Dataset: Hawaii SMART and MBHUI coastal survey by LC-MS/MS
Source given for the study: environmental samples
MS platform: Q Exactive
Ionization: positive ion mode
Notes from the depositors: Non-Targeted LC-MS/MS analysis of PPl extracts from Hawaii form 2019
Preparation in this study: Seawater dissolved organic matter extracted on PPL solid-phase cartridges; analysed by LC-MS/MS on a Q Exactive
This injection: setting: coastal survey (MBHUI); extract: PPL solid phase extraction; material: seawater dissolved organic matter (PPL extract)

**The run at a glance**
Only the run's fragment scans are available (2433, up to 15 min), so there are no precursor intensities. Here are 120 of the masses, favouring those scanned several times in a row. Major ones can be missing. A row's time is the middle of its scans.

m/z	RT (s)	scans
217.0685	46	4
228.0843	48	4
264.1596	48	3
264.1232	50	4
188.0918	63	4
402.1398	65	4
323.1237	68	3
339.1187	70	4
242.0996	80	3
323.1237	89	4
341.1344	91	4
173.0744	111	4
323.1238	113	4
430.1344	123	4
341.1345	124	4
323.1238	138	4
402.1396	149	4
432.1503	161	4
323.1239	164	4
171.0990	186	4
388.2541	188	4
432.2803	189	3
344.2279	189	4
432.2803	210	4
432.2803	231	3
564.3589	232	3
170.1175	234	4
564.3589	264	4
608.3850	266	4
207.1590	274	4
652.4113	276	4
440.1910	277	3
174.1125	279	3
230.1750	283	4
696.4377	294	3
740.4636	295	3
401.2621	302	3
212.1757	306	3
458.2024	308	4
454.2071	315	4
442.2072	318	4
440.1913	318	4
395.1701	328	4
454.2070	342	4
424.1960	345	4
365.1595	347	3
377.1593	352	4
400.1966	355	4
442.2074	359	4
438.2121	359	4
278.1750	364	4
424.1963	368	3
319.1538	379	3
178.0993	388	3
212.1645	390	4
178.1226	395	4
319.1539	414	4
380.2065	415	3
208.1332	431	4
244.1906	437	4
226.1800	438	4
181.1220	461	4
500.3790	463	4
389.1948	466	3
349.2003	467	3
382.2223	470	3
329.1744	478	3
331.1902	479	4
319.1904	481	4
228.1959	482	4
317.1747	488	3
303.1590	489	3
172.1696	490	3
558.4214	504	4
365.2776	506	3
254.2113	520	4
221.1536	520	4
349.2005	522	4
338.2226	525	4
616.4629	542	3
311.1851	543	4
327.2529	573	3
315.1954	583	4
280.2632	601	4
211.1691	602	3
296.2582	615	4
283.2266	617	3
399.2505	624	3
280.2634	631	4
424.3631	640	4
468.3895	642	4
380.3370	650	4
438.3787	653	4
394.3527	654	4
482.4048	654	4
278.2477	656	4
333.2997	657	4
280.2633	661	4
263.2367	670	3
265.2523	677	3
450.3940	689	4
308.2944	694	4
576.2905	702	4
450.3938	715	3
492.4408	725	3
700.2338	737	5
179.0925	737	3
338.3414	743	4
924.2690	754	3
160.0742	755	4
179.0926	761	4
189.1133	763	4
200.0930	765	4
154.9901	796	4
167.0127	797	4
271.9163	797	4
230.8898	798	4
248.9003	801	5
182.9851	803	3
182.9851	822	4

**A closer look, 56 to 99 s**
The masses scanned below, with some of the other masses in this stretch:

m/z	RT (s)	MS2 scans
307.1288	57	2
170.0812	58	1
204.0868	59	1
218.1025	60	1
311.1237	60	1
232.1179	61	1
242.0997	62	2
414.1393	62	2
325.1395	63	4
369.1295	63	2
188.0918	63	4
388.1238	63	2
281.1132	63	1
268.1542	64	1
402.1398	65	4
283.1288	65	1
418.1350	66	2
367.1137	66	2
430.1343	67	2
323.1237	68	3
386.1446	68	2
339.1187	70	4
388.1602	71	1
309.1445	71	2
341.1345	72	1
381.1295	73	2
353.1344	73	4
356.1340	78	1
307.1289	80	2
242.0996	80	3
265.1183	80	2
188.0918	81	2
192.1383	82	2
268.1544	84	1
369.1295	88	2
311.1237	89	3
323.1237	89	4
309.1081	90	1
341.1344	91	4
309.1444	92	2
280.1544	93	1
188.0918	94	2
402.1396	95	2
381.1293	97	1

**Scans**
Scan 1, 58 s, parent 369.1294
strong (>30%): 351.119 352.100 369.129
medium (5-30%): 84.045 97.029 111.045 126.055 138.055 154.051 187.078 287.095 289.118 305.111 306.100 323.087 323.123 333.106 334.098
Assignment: Fragments with one fitting formula: 154.051 C7H8NO3+, 138.055 C7H8NO2+, 126.055 C6H8NO2+, 111.045 C6H7O2+, 97.029 C5H5O2+.

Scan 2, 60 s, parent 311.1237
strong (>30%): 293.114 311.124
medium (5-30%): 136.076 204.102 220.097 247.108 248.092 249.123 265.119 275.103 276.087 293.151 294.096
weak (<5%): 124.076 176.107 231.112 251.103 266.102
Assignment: Ion C14H19N2O6+, likely [M+H]+ of C14H18N2O6; structure open.
Assigned peaks: 311.124 C14H19N2O6+ precursor | 293.114 C14H17N2O5+ (H2O lost) | 276.087 C14H14NO5+ (H2O + NH3 lost) | 275.103 C14H15N2O4+ (2 H2O lost) | 265.119 C13H17N2O4+ (CH2O2 lost) | 251.103 C12H15N2O4+ (C2H4O2 lost) | 248.092 C13H14NO4+ (CH5NO2 lost) | 247.108 C13H15N2O3+ (CH2O2 + H2O lost) | 220.097 C12H14NO3+ (C2H5NO3 lost) | 204.102 C12H14NO2+ (C2H5NO4 lost) | 176.107 C11H14NO+ (C3H5NO5 lost) | 136.076 C8H10NO+ (C6H9NO5 lost) | 124.076 C7H10NO+ (C7H9NO5 lost)

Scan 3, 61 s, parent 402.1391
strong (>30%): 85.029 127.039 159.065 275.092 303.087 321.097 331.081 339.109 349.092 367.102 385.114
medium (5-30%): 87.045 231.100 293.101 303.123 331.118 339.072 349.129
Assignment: Ion C17H24NO10+, likely [M+NH4]+ of C17H20O10; structure open.
Assigned peaks: 385.114 C17H21O10+ (NH3 lost) | 349.092 C17H17O8+ (2 H2O + NH3 lost) | 339.109 C16H19O8+ (CH5NO2 lost) | 339.072 C15H15O9+ | 321.097 C16H17O7+ | 303.087 C16H15O6+ | 275.092 C15H15O5+ | 159.065 C7H11O4+ | 127.039 C6H7O3+ | 87.045 C4H7O2+ | 85.029 C4H5O2+

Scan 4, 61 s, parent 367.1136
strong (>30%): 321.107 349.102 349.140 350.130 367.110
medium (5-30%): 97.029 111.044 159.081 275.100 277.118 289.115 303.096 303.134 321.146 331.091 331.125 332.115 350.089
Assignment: Precursor loses NH3 to 350.089. Fragments with one fitting formula: 159.081 C11H11O+, 111.044 C6H7O2+, 97.029 C5H5O2+.

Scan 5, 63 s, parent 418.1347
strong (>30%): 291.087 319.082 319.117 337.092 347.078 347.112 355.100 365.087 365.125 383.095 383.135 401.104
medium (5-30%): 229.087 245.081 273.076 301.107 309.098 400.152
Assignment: Ion formula probably C17H24NO11+.
Assigned peaks: 365.087 C17H17O9+ (2 H2O + NH3 lost) | 347.078 C17H15O8+ | 337.092 C16H17O8+ | 319.082 C16H15O7+ | 309.098 C15H17O7+ (C2H7NO4 lost) | 291.087 C15H15O6+ | 245.081 C14H13O4+ | 229.087 C14H13O3+

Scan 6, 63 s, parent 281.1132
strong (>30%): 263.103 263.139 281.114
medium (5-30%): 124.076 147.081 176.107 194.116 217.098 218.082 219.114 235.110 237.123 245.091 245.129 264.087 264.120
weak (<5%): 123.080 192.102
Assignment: Composition C13H17N2O5+; not identified further. This scan alone may not settle the call.

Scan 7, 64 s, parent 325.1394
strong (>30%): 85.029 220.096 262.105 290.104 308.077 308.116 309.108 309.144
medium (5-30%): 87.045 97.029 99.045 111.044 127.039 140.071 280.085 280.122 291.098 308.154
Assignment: Ion C15H21N2O6+, likely [M+NH4]+ of C15H17NO6; structure open.
Assigned peaks: 291.098 C14H15N2O5+ | 290.104 C15H16NO5+ (H2O + NH3 lost) | 140.071 C7H10NO2+ (C8H11NO4 lost) | 127.039 C6H7O3+ (C9H14N2O3 lost) | 111.044 C6H7O2+ | 99.045 C5H7O2+ | 97.029 C5H5O2+ | 87.045 C4H7O2+ | 85.029 C4H5O2+

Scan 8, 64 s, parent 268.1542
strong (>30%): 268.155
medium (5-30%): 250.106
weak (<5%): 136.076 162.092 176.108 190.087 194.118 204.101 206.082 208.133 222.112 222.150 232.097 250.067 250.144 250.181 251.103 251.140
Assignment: Composition C14H22NO4+; not identified further.

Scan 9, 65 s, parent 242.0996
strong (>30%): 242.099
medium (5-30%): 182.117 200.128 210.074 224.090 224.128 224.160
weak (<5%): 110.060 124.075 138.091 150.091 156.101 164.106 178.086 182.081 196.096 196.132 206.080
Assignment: Precursor loses H2O to 224.090, CH4O to 210.074, 2 H2O to 206.080, CH2O2 to 196.096.

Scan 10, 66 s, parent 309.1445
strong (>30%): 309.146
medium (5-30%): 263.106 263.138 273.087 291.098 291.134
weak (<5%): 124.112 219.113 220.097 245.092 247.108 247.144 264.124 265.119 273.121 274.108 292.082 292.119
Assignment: Composition C15H21N2O5+; not identified further.
Assigned peaks: 309.146 C15H21N2O5+ precursor | 292.119 C15H18NO5+ (NH3 lost) | 291.134 C15H19N2O4+ (H2O lost) | 274.108 C15H16NO4+ (H2O + NH3 lost) | 265.119 C13H17N2O4+ (C2H4O lost) | 264.124 C14H18NO4+ (CH3NO lost) | 247.144 C14H19N2O2+ (CH2O3 lost) | 247.108 C13H15N2O3+ (C2H6O2 lost) | 245.092 C13H13N2O3+ | 220.097 C12H14NO3+ (C3H7NO2 lost) | 219.113 C12H15N2O2+ (C3H6O3 lost) | 124.112 C8H14N+ (C7H7NO5 lost)

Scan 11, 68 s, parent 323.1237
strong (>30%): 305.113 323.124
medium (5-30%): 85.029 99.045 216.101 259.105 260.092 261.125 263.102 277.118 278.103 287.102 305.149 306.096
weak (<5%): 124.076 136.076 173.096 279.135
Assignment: Composition C15H19N2O6+; not identified further.

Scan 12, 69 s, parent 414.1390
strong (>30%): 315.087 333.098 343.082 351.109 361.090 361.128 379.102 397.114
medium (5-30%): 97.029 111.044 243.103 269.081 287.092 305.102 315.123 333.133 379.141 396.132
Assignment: Precursor loses NH3 to 397.114, H2O + NH3 to 379.102. Fragments with one fitting formula: 111.044 C6H7O2+, 97.029 C5H5O2+.

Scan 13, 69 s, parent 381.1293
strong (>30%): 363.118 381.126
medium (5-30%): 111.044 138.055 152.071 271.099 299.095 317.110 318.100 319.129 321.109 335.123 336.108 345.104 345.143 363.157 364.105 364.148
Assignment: Precursor loses NH3 to 364.105, C2H4O2 to 321.109. Fragments with one fitting formula: 152.071 C8H10NO2+, 138.055 C7H8NO2+, 111.044 C6H7O2+.

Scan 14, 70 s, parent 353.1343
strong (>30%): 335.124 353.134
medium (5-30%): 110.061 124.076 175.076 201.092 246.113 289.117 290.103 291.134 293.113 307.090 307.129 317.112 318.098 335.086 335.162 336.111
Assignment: Ion formula probably C16H21N2O7+.
Assigned peaks: 353.134 C16H21N2O7+ precursor | 335.124 C16H19N2O6+ (H2O lost) | 318.098 C16H16NO6+ (H2O + NH3 lost) | 293.113 C14H17N2O5+ (C2H4O2 lost) | 290.103 C15H16NO5+ (CH5NO2 lost) | 289.117 C12H19NO7+• | 246.113 C14H16NO3+ (C2H5NO4 lost) | 201.092 C13H13O2+ (C3H8N2O5 lost) | 175.076 C11H11O2+ (C5H10N2O5 lost) | 124.076 C7H10NO+ | 110.061 C6H8NO+

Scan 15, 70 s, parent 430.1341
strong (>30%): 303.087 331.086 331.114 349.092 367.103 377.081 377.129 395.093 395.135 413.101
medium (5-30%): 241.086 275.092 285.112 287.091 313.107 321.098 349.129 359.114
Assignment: Ion C18H24NO11+, likely [M+NH4]+ of C18H20O11; structure open.

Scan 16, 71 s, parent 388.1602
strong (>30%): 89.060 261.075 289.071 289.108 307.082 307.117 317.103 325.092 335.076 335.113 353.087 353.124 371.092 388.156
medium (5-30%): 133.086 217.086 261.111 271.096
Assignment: Precursor loses H2O + NH3 to 353.124. Fragments with one fitting formula: 133.086 C6H13O3+, 89.060 C4H9O2+.

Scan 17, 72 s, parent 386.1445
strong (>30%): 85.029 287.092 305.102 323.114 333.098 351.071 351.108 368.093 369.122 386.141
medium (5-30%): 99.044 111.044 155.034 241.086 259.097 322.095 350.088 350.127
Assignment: Precursor loses H2O + NH3 to 351.108. Fragments with one fitting formula: 155.034 C7H7O4+, 111.044 C6H7O2+, 99.044 C5H7O2+, 85.029 C4H5O2+.

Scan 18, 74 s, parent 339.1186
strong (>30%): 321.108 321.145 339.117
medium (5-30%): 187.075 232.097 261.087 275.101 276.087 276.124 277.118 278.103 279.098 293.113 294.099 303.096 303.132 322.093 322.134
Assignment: Precursor loses NH3 to 322.093, CH3NO to 294.099, C2H4O2 to 279.098.

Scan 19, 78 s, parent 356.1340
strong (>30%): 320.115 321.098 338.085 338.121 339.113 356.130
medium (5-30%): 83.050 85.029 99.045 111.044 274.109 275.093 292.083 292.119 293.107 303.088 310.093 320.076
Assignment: Precursor loses H2O + NH3 to 321.098, 2 H2O to 320.115, C2H6O to 310.093, CH2O2 + H2O to 292.119. Fragments with one fitting formula: 111.044 C6H7O2+, 99.045 C5H7O2+.

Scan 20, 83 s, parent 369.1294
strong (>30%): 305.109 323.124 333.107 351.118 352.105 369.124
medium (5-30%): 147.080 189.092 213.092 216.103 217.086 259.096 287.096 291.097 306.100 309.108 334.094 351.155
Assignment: Precursor loses NH3 to 352.105, H2O + NH3 to 334.094.

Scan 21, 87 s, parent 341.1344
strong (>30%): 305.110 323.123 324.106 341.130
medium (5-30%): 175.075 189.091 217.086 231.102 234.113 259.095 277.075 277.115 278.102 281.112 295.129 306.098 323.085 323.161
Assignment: Precursor loses H2O + NH3 to 306.098.

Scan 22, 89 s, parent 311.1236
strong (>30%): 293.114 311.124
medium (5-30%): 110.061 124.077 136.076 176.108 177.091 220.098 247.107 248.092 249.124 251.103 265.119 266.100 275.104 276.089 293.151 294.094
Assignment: Ion C14H19N2O6+, likely [M+H]+ of C14H18N2O6; structure open.
Assigned peaks: 311.124 C14H19N2O6+ precursor | 293.114 C14H17N2O5+ (H2O lost) | 275.104 C14H15N2O4+ (2 H2O lost) | 265.119 C13H17N2O4+ (CH2O2 lost) | 251.103 C12H15N2O4+ (C2H4O2 lost) | 249.124 C13H17N2O3+ (CH2O3 lost) | 220.098 C12H14NO3+ (C2H5NO3 lost) | 177.091 C11H13O2+ (C3H6N2O4 lost) | 176.108 C11H14NO+ (C3H5NO5 lost) | 136.076 C8H10NO+ (C6H9NO5 lost) | 124.077 C7H10NO+ (C7H9NO5 lost) | 110.061 C6H8NO+

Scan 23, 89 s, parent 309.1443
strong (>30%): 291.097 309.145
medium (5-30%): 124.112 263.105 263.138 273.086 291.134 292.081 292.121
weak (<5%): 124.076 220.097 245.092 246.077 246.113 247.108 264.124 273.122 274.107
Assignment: Composition C15H21N2O5+; not identified further.

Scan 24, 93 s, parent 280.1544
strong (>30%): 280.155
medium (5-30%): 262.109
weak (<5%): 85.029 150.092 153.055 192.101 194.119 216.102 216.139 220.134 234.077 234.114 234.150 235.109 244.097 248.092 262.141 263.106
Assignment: Ion formula probably C15H22NO4+.
Assigned peaks: 280.155 C15H22NO4+ precursor | 234.150 C14H20NO2+ (CH2O2 lost) | 234.114 C13H16NO3+ (C2H6O lost) | 220.134 C13H18NO2+ (C2H4O2 lost) | 216.139 C14H18NO+ (CH2O2 + H2O lost) | 216.102 C13H14NO2+ | 194.119 C11H16NO2+ (C4H6O2 lost) | 153.055 C8H9O3+ (C7H13NO lost) | 150.092 C9H12NO+ (C6H10O3 lost) | 85.029 C4H5O2+ (C11H17NO2 lost)

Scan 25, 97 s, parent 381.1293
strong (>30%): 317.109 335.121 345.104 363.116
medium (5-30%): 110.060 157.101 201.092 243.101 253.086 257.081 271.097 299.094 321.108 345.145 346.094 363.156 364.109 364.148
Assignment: Precursor loses H2O + NH3 to 346.094. Fragments with one fitting formula: 157.101 C12H13+, 110.060 C6H8NO+.

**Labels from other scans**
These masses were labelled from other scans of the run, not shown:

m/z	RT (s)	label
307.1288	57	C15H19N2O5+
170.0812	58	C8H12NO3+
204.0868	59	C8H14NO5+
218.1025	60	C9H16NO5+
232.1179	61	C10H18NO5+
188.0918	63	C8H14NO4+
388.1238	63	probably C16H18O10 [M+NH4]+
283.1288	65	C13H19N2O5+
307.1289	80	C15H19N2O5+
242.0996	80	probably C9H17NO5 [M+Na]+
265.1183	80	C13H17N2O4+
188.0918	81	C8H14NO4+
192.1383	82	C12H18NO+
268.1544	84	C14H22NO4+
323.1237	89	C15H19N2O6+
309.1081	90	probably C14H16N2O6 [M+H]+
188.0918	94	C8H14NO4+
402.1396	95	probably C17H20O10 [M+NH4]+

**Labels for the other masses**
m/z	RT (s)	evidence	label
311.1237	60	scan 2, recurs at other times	probably C14H18N2O6 [M+H]+ (perhaps background, or a peak's tail)
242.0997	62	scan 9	not assigned
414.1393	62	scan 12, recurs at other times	not assigned (perhaps background, or a peak's tail)
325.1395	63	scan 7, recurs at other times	probably C15H17NO6 [M+NH4]+ (perhaps background, or a peak's tail)
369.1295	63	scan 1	not assigned
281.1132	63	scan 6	probably C13H17N2O5+
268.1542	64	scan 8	probably C14H22NO4+
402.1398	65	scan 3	probably C17H20O10 [M+NH4]+
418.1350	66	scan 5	tentatively C17H24NO11+
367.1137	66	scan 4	not assigned
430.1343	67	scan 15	probably C18H20O11 [M+NH4]+
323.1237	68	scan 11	probably C15H19N2O6+
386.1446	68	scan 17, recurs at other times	not assigned (perhaps background, or a peak's tail)
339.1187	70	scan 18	not assigned
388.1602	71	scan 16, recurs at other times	not assigned (perhaps background, or a peak's tail)
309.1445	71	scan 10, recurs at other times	C15H21N2O5+ (perhaps background, or a peak's tail)
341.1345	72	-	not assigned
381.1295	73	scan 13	not assigned
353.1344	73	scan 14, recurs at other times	tentatively C16H21N2O7+ (perhaps background, or a peak's tail)
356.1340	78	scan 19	not assigned
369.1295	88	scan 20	not assigned
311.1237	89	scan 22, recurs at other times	probably C14H18N2O6 [M+H]+ (perhaps background, or a peak's tail)
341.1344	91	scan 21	not assigned
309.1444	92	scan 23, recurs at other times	probably C15H21N2O5+ (perhaps background, or a peak's tail)
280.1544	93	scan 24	tentatively C15H22NO4+
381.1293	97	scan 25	not assigned